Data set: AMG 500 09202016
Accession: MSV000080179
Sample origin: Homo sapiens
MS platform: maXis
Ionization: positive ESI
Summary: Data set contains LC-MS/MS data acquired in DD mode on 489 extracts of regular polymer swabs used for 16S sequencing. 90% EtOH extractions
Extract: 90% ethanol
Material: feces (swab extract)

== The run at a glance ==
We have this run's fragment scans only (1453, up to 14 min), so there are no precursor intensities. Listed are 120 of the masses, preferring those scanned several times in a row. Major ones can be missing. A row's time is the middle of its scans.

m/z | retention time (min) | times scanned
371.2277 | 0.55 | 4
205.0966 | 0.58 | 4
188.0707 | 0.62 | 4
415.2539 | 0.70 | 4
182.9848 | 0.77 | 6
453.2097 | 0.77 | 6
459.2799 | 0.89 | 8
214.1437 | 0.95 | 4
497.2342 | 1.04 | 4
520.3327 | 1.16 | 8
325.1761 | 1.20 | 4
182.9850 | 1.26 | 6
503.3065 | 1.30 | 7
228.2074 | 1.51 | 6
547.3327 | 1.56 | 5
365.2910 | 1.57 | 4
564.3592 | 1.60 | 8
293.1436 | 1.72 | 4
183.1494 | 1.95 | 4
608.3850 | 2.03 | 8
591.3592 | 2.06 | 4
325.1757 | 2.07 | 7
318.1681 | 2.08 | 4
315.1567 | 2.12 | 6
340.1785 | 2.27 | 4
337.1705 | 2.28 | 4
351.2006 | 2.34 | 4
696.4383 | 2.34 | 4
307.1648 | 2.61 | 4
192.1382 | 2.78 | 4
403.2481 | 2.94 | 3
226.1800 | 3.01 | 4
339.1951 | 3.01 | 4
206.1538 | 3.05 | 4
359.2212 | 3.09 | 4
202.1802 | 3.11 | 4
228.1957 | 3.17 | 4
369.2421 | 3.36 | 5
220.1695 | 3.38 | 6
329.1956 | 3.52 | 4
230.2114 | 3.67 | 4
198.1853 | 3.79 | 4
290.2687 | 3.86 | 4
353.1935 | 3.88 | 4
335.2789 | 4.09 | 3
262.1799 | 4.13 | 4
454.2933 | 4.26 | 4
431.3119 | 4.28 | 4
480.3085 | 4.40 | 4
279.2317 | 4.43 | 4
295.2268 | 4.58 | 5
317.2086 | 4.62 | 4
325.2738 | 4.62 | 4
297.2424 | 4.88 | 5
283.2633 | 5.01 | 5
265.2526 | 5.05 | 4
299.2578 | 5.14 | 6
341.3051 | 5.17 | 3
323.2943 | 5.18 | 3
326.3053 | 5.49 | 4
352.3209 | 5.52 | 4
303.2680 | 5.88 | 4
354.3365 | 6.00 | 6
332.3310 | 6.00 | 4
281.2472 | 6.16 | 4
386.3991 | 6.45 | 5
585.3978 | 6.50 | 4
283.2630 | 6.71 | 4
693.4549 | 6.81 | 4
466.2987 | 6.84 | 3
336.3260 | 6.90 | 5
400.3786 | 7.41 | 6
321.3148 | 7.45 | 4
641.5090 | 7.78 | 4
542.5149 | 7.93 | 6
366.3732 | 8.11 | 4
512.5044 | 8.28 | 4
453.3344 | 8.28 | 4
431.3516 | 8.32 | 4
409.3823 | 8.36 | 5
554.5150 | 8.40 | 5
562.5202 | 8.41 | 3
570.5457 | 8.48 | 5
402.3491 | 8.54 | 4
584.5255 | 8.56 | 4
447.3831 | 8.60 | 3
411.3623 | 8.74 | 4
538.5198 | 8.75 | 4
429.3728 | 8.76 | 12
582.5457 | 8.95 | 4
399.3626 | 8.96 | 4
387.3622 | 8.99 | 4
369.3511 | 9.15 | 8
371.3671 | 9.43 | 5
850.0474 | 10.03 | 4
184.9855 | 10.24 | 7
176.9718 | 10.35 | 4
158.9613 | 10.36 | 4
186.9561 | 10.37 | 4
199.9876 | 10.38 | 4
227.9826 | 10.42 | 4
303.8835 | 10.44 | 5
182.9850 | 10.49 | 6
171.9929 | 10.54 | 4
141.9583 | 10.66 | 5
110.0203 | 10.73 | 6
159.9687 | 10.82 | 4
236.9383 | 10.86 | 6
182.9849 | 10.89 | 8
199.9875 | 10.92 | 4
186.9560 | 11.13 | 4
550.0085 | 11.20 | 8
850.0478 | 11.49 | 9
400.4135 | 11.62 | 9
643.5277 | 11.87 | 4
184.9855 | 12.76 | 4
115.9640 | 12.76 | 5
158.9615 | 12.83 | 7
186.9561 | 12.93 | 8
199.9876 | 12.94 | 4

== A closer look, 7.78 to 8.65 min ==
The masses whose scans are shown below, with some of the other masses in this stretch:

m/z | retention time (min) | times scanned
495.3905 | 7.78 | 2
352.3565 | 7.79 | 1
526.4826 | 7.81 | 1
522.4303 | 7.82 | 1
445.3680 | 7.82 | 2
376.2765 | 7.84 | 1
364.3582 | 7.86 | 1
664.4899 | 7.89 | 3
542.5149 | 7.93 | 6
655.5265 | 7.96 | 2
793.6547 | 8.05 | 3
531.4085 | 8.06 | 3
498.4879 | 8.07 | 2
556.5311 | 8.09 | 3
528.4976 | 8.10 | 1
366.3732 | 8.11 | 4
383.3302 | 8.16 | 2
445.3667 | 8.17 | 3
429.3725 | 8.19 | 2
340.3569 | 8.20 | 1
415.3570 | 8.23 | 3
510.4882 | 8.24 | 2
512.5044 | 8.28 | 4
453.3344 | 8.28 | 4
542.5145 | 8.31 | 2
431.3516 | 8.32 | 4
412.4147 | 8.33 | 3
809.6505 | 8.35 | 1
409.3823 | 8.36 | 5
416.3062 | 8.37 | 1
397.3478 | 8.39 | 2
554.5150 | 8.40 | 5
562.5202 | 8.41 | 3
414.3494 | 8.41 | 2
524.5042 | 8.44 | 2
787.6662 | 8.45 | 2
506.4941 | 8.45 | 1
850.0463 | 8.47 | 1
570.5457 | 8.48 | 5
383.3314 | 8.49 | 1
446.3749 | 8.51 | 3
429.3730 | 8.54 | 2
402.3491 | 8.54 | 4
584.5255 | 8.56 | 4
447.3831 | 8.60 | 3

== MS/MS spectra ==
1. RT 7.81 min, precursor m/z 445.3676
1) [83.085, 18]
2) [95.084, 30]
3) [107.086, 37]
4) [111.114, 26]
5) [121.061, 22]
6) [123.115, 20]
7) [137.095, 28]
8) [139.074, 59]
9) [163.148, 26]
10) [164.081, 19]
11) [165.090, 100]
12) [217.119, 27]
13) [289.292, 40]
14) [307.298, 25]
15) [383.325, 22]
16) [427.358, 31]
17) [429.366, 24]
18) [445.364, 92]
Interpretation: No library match. Formula: undetermined. Losses from the precursor: H2O to 427.358. Low-mass fragments fit 163.148 C12H19+.

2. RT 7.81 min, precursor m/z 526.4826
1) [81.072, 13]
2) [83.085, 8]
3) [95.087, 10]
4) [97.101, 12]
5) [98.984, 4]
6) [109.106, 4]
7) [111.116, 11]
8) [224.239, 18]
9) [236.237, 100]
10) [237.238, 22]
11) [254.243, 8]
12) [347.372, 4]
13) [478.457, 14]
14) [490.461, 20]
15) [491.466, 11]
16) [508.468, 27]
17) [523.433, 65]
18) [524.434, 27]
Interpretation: Ion formula C32H64NO4+; adduct and structure open.

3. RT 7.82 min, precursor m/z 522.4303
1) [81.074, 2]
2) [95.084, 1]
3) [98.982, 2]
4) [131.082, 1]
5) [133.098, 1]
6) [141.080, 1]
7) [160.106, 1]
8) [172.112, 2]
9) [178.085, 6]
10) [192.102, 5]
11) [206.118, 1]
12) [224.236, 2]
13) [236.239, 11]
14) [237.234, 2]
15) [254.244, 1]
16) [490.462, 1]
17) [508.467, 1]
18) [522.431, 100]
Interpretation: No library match. Formula: undetermined. Low-mass fragments fit 172.112 C12H14N+, 131.082 C5H11N2O2+.

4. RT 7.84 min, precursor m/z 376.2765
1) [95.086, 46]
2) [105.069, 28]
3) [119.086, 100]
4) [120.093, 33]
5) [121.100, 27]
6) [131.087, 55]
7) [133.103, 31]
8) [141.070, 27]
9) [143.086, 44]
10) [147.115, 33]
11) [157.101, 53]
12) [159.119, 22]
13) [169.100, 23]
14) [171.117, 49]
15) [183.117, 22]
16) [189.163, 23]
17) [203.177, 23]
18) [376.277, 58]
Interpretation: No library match. Formula: undetermined. Low-mass fragments fit 171.117 C13H15+, 157.101 C12H13+, 143.086 C11H11+, 141.070 C11H9+, 95.086 C7H11+.

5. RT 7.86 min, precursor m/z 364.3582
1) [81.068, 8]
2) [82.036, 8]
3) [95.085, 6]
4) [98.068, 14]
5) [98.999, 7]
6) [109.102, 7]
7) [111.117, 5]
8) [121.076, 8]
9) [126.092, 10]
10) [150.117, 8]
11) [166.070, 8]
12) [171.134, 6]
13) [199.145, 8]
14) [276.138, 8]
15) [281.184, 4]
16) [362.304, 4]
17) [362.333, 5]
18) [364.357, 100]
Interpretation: Tentative composition C24H46NO+. This scan alone may not settle the call.

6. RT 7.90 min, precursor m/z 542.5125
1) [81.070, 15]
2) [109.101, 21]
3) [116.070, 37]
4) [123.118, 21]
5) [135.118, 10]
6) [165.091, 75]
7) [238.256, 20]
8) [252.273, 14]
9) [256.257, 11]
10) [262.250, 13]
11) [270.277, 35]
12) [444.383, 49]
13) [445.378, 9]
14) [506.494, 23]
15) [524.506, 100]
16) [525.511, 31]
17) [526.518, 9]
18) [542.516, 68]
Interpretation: Tentative composition C33H68NO4+.
Assigned peaks: 81.070: C6H9+; 109.101: C8H13+; 116.070: C5H10NO2+; 123.118: C9H15+; 165.091: C10H13O2+; 506.494: C33H64NO2+ (loss of 2 H2O); 524.506: C33H66NO3+ (loss of H2O); 542.516: precursor

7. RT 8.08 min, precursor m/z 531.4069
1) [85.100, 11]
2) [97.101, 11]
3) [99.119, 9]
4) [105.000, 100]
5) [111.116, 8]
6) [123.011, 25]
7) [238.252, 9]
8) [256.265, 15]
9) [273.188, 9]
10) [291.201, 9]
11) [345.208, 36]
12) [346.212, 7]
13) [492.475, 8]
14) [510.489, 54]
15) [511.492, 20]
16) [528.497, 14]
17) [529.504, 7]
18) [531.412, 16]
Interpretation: Ion formula C30H59O5S+; adduct and structure open. This scan alone may not settle the call.

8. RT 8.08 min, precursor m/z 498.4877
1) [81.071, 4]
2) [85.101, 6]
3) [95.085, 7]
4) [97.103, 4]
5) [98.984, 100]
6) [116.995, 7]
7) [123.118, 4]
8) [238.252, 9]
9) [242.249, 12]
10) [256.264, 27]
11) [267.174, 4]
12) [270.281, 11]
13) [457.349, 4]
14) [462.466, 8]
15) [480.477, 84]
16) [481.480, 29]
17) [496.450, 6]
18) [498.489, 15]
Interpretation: Ion formula C31H64NO3+; adduct and structure open.

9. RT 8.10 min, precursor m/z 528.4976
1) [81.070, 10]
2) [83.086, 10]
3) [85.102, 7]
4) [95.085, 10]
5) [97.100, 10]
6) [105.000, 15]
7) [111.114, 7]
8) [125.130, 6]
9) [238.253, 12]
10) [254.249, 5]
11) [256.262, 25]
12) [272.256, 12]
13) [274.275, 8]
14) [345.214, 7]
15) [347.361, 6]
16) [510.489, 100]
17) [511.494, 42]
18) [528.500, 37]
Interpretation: A weak lead: Cer 32:0;O3, C32H65NO4, [M+H]+.
Assigned peaks: 81.070: C6H9+; 83.086: C6H11+; 85.102: C6H13+; 95.085: C7H11+; 97.100: C7H13+; 238.253: C16H32N+; 256.262: C16H34NO+; 510.489: C32H64NO3+ (loss of H2O); 528.500: precursor

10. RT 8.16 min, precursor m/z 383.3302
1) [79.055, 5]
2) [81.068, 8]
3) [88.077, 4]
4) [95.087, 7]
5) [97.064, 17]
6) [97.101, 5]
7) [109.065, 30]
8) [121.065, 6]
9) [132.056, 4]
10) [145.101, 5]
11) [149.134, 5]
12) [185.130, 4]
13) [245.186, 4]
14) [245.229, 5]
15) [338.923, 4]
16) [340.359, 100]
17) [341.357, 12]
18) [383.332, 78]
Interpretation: Tentative composition C27H43O+. This scan alone may not settle the call.

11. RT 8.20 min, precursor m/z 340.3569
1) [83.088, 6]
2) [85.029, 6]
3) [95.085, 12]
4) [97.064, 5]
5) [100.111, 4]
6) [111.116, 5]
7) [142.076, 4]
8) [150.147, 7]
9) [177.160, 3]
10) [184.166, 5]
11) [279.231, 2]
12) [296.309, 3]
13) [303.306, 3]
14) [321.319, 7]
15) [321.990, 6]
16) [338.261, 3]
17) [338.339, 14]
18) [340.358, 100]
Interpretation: Tentative composition C22H46NO+. This scan alone may not settle the call.

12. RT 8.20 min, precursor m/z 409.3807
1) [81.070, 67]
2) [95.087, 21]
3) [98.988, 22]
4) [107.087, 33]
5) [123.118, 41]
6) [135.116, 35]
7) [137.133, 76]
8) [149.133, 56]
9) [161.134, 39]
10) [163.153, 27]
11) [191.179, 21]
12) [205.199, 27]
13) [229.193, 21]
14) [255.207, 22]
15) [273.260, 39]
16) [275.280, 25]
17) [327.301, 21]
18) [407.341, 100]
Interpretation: Tentative composition C30H49+. This scan alone may not settle the call.

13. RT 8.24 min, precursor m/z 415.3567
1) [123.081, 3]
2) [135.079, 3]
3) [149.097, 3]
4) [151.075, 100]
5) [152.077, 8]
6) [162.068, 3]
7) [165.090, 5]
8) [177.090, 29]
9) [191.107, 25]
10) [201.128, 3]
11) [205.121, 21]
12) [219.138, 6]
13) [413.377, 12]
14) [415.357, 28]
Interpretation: Tentative composition C28H47O2+. Class: Prenol lipids.
Assigned peaks: 151.075: C9H11O2+; 177.090: C11H13O2+; 191.107: C12H15O2+; 205.121: C13H17O2+; 219.138: C14H19O2+ (loss of C14H28); 415.357: precursor
Possible structures for C28H46O2 [M+H]+ (probability): CC(C)=CCCC(C)CCCC(C)CCCC1(C)CCc2cc(O)c(C)c(C)c2O1 22%; CC(C)=CCCC(C)CCCC(C)CCCC1(C)CCc2c(C)c(O)cc(C)c2O1 13%; none of these 65%

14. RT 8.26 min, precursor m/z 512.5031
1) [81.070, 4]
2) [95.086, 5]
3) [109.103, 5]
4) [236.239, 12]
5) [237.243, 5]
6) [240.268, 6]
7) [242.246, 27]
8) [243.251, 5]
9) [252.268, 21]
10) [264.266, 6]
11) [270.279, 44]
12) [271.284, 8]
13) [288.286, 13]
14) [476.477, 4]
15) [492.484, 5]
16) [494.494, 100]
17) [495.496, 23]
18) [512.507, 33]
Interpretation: C32H66NO3+; most likely C32H65NO3 as [M+H]+. No structure assigned. Class: Sphingolipids. This scan alone may not settle the call.
Assigned peaks: 81.070: C6H9+; 95.086: C7H11+; 240.268: C16H34N+; 252.268: C17H34N+; 270.279: C17H36NO+; 494.494: C32H64NO2+ (loss of H2O); 512.507: precursor

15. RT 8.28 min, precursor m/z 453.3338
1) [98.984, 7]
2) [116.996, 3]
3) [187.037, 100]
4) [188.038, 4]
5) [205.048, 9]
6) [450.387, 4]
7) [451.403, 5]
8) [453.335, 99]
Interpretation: Tentative composition C28H46NaO3+.
Assigned peaks: 187.037: C9H8NaO3+; 453.335: precursor
Possible structures for C28H46O3 [M+Na]+ (probability): Cc1c(O)cc2c(c1C=O)OC(C)(CCCC(C)CCCC(C)CCCC(C)C)CC2 11%; Cc1cc(O)c(C=O)c2c1OC(C)(CCCC(C)CCCC(C)CCCC(C)C)CC2 10%; CC(=O)c1c(O)ccc2c1OC(C)(CCCC(C)CCCC(C)CCCC(C)C)CC2 6%; CC(=O)c1cc2c(cc1O)OC(C)(CCCC(C)CCCC(C)CCCC(C)C)CC2 4%; none of these 69%

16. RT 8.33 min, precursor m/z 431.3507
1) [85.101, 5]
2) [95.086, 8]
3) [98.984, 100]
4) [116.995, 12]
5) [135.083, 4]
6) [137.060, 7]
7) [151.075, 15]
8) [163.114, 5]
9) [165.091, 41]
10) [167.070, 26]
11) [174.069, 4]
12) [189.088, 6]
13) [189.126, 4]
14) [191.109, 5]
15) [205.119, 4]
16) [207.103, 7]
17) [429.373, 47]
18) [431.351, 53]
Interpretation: Tentative composition C28H47O3+. This scan alone may not settle the call. Some main peaks are unassigned, so the spectrum may be mixed.

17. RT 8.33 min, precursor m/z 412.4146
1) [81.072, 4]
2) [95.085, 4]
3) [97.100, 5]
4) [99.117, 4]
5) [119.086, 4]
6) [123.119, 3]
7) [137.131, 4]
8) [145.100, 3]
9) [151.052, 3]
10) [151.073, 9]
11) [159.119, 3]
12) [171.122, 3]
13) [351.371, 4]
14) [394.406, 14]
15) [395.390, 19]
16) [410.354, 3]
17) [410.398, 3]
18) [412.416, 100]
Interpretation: Ion formula C26H54NO2+; adduct and structure open.

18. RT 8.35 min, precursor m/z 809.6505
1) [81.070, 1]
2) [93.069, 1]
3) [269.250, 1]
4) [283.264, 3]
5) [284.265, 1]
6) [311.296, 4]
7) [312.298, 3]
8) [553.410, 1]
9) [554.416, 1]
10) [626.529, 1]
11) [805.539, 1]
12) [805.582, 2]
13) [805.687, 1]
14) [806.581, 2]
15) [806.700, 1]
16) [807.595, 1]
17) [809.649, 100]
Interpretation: Tentative composition C46H90NaO9+. This ion alone may not settle the call.

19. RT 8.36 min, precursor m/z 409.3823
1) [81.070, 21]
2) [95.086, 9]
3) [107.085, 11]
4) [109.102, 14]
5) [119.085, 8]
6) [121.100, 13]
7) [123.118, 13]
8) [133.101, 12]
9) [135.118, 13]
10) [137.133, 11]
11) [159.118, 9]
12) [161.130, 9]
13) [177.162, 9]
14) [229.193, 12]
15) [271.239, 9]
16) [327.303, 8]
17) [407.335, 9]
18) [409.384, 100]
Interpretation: Tentative composition C30H49+. This scan alone may not settle the call.

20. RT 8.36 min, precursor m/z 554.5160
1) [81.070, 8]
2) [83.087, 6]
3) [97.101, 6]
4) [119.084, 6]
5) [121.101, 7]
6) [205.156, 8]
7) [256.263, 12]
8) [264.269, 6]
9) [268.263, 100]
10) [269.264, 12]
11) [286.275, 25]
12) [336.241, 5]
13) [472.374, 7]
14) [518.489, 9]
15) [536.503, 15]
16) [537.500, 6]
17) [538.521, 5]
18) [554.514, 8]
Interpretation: A weak lead: Cer 34:0;O4, C34H69NO5, [M+H-H2O]+.
Assigned peaks: 81.070: C6H9+; 97.101: C7H13+; 121.101: C9H13+; 256.263: C16H34NO+; 264.269: C18H34N+; 268.263: C17H34NO+; 286.275: C17H36NO2+; 536.503: C34H66NO3+ (loss of H2O); 554.514: precursor

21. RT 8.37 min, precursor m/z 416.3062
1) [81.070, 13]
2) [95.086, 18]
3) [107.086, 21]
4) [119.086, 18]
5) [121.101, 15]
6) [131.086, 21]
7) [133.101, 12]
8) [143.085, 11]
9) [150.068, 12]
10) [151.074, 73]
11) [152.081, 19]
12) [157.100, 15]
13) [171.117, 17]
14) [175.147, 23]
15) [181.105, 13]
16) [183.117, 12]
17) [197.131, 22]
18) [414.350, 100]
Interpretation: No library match. Formula: undetermined. Low-mass fragments fit 171.117 C13H15+, 152.081 C7H10N3O+, 143.085 C11H11+, 133.101 C10H13+, 131.086 C10H11+, 121.101 C9H13+, 119.086 C9H11+, 107.086 C8H11+, 95.086 C7H11+, 81.070 C6H9+.

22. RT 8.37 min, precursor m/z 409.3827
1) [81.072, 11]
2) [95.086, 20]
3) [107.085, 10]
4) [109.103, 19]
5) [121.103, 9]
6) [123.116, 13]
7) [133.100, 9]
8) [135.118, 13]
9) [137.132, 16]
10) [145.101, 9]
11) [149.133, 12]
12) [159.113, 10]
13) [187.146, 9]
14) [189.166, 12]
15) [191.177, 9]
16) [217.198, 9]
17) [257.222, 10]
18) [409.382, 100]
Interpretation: Tentative composition C30H49+. This scan alone may not settle the call.

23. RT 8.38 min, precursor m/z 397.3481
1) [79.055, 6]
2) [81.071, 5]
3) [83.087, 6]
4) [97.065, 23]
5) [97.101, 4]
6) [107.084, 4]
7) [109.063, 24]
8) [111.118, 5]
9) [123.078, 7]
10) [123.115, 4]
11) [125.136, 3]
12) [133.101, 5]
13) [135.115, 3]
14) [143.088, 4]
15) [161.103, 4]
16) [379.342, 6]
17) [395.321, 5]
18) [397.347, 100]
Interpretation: Ion formula C28H45O+; adduct and structure open. This scan alone may not settle the call.

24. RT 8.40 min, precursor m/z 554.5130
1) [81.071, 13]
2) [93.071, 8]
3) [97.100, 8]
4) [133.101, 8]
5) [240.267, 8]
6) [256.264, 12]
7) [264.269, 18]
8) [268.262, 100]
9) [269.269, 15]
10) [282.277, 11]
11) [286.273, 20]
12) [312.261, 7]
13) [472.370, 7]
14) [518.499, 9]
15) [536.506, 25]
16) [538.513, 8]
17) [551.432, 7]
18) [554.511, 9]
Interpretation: Ion formula C34H68NO4+; adduct and structure open. This scan alone may not settle the call.

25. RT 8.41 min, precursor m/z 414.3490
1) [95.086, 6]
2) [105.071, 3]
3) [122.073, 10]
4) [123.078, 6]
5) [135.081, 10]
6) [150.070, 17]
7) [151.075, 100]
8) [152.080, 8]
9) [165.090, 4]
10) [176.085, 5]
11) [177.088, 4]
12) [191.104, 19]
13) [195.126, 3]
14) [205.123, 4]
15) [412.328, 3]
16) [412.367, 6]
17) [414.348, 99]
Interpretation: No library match. Formula: undetermined. Low-mass fragments fit 135.081 C9H11O+, 95.086 C7H11+.

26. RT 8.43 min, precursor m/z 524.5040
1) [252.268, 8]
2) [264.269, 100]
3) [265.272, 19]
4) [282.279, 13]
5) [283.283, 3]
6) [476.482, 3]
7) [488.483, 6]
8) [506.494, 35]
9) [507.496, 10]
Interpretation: [M+H]+ of Cer 18:1;O2/15:0, C33H65NO3 (rule-based lipid annotation).
Assigned peaks: 252.268: C17H34N+; 264.269: C18H34N+; 282.279: C18H36NO+; 488.483: C33H62NO+ (loss of 2 H2O); 506.494: C33H64NO2+ (loss of H2O)

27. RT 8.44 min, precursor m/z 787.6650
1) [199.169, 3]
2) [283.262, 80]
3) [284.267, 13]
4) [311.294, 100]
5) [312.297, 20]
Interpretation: Tentatively CCCCCCCCCCCCCCCCCC(=O)OCCOCCOCCOCCOCCOCCOC(=O)CCCCCCCCCCCCCCC or a related isomer (C46H90O9, [M+H]+).
Assigned peaks: 283.262: C18H35O2+; 311.294: C20H39O2+

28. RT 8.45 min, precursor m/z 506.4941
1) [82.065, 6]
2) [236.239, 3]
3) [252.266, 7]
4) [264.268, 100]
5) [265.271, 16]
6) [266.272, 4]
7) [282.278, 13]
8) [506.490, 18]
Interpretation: Elutes with scan 26, and the two masses fit one molecule, C33H65NO3, as [M+H]+ there and [M+H-H2O]+ here. So this ion is probably C33H64NO2+.
Assigned peaks: 82.065: C5H8N+; 264.268: C18H34N+; 282.278: C18H36NO+; 506.490: precursor

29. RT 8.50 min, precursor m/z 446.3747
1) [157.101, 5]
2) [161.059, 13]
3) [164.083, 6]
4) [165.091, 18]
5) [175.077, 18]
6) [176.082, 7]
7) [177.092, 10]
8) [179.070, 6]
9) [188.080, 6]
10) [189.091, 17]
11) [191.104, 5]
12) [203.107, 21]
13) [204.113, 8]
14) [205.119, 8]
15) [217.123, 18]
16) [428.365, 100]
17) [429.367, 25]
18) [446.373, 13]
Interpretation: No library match. Formula candidates: C27H48N3O2+, score 0.47; C25H53NO3P+, score 0.12. Losses from the precursor: H2O to 428.365. Low-mass fragments fit 165.091 C10H13O2+, 157.101 C12H13+.

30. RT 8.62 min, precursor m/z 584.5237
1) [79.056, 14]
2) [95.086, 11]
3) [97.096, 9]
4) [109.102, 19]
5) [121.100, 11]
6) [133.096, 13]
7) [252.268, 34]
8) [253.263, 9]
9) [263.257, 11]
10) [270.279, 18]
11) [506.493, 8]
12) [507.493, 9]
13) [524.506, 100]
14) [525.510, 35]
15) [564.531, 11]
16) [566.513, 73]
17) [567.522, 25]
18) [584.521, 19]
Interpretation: Tentative composition C35H70NO5+.
Assigned peaks: 95.086: C7H11+; 109.102: C8H13+; 252.268: C17H34N+; 270.279: C17H36NO+; 506.493: C33H64NO2+ (loss of C2H6O3); 524.506: C33H66NO3+ (loss of C2H4O2); 566.513: C35H68NO4+ (loss of H2O); 584.521: precursor

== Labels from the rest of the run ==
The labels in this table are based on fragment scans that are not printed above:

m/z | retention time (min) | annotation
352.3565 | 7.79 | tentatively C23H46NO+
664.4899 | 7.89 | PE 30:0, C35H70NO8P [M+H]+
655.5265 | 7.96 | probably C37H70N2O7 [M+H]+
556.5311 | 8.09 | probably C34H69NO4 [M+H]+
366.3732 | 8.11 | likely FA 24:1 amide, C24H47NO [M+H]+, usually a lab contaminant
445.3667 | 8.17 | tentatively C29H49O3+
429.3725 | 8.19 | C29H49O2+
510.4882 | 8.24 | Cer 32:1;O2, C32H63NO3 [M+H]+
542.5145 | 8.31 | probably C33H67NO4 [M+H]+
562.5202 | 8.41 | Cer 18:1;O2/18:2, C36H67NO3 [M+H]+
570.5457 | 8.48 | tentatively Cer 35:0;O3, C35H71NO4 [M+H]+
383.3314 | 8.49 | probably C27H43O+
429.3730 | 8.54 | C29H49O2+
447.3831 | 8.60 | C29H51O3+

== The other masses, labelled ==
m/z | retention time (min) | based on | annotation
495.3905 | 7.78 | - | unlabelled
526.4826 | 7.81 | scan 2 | probably C32H64NO4+
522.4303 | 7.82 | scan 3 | unlabelled
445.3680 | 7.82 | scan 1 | unlabelled
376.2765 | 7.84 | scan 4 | unlabelled
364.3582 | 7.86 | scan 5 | tentatively C24H46NO+
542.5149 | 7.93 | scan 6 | tentatively C33H68NO4+
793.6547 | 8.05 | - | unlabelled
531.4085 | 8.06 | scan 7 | probably C30H59O5S+
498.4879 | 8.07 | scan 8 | probably C31H64NO3+
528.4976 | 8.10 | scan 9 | tentatively Cer 32:0;O3, C32H65NO4 [M+H]+
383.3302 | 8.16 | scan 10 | tentatively C27H43O+
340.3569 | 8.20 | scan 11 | tentatively C22H46NO+
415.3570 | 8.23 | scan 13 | tentatively C28H47O2+
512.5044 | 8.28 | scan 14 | probably C32H65NO3 [M+H]+
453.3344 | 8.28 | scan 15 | tentatively C28H46NaO3+
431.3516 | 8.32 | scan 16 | tentatively C28H47O3+ (the spectrum may be mixed)
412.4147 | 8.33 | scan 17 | probably C26H54NO2+
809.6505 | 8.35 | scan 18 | tentatively C46H90NaO9+
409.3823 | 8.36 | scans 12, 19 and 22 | tentatively C30H49+
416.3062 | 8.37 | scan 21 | unlabelled
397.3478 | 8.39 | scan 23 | probably C28H45O+
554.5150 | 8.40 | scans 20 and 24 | tentatively Cer 34:0;O4, C34H69NO5 [M+H-H2O]+
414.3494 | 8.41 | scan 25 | unlabelled
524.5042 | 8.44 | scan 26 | Cer 18:1;O2/15:0, C33H65NO3 [M+H]+
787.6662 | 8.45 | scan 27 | tentatively CCCCCCCCCCCCCCCCCC(=O)OCCOCCOCCOCCOCCOCCOC(=O)CCCCCCCCCCCCCCC or an isomer, C46H90O9 [M+H]+, usually a lab contaminant
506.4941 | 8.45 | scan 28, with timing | probably [M+H-H2O]+ of the molecule that gives 524.5042 (Cer 18:1;O2/15:0)
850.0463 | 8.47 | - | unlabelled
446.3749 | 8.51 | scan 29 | unlabelled
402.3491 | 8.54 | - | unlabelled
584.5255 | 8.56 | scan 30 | tentatively C35H70NO5+

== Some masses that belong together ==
- At 8.44 min, 2 masses probably come from one molecule, Cer 18:1;O2/15:0 (C33H65NO3): 524.5042 [M+H]+ and 506.4941 [M+H-H2O]+.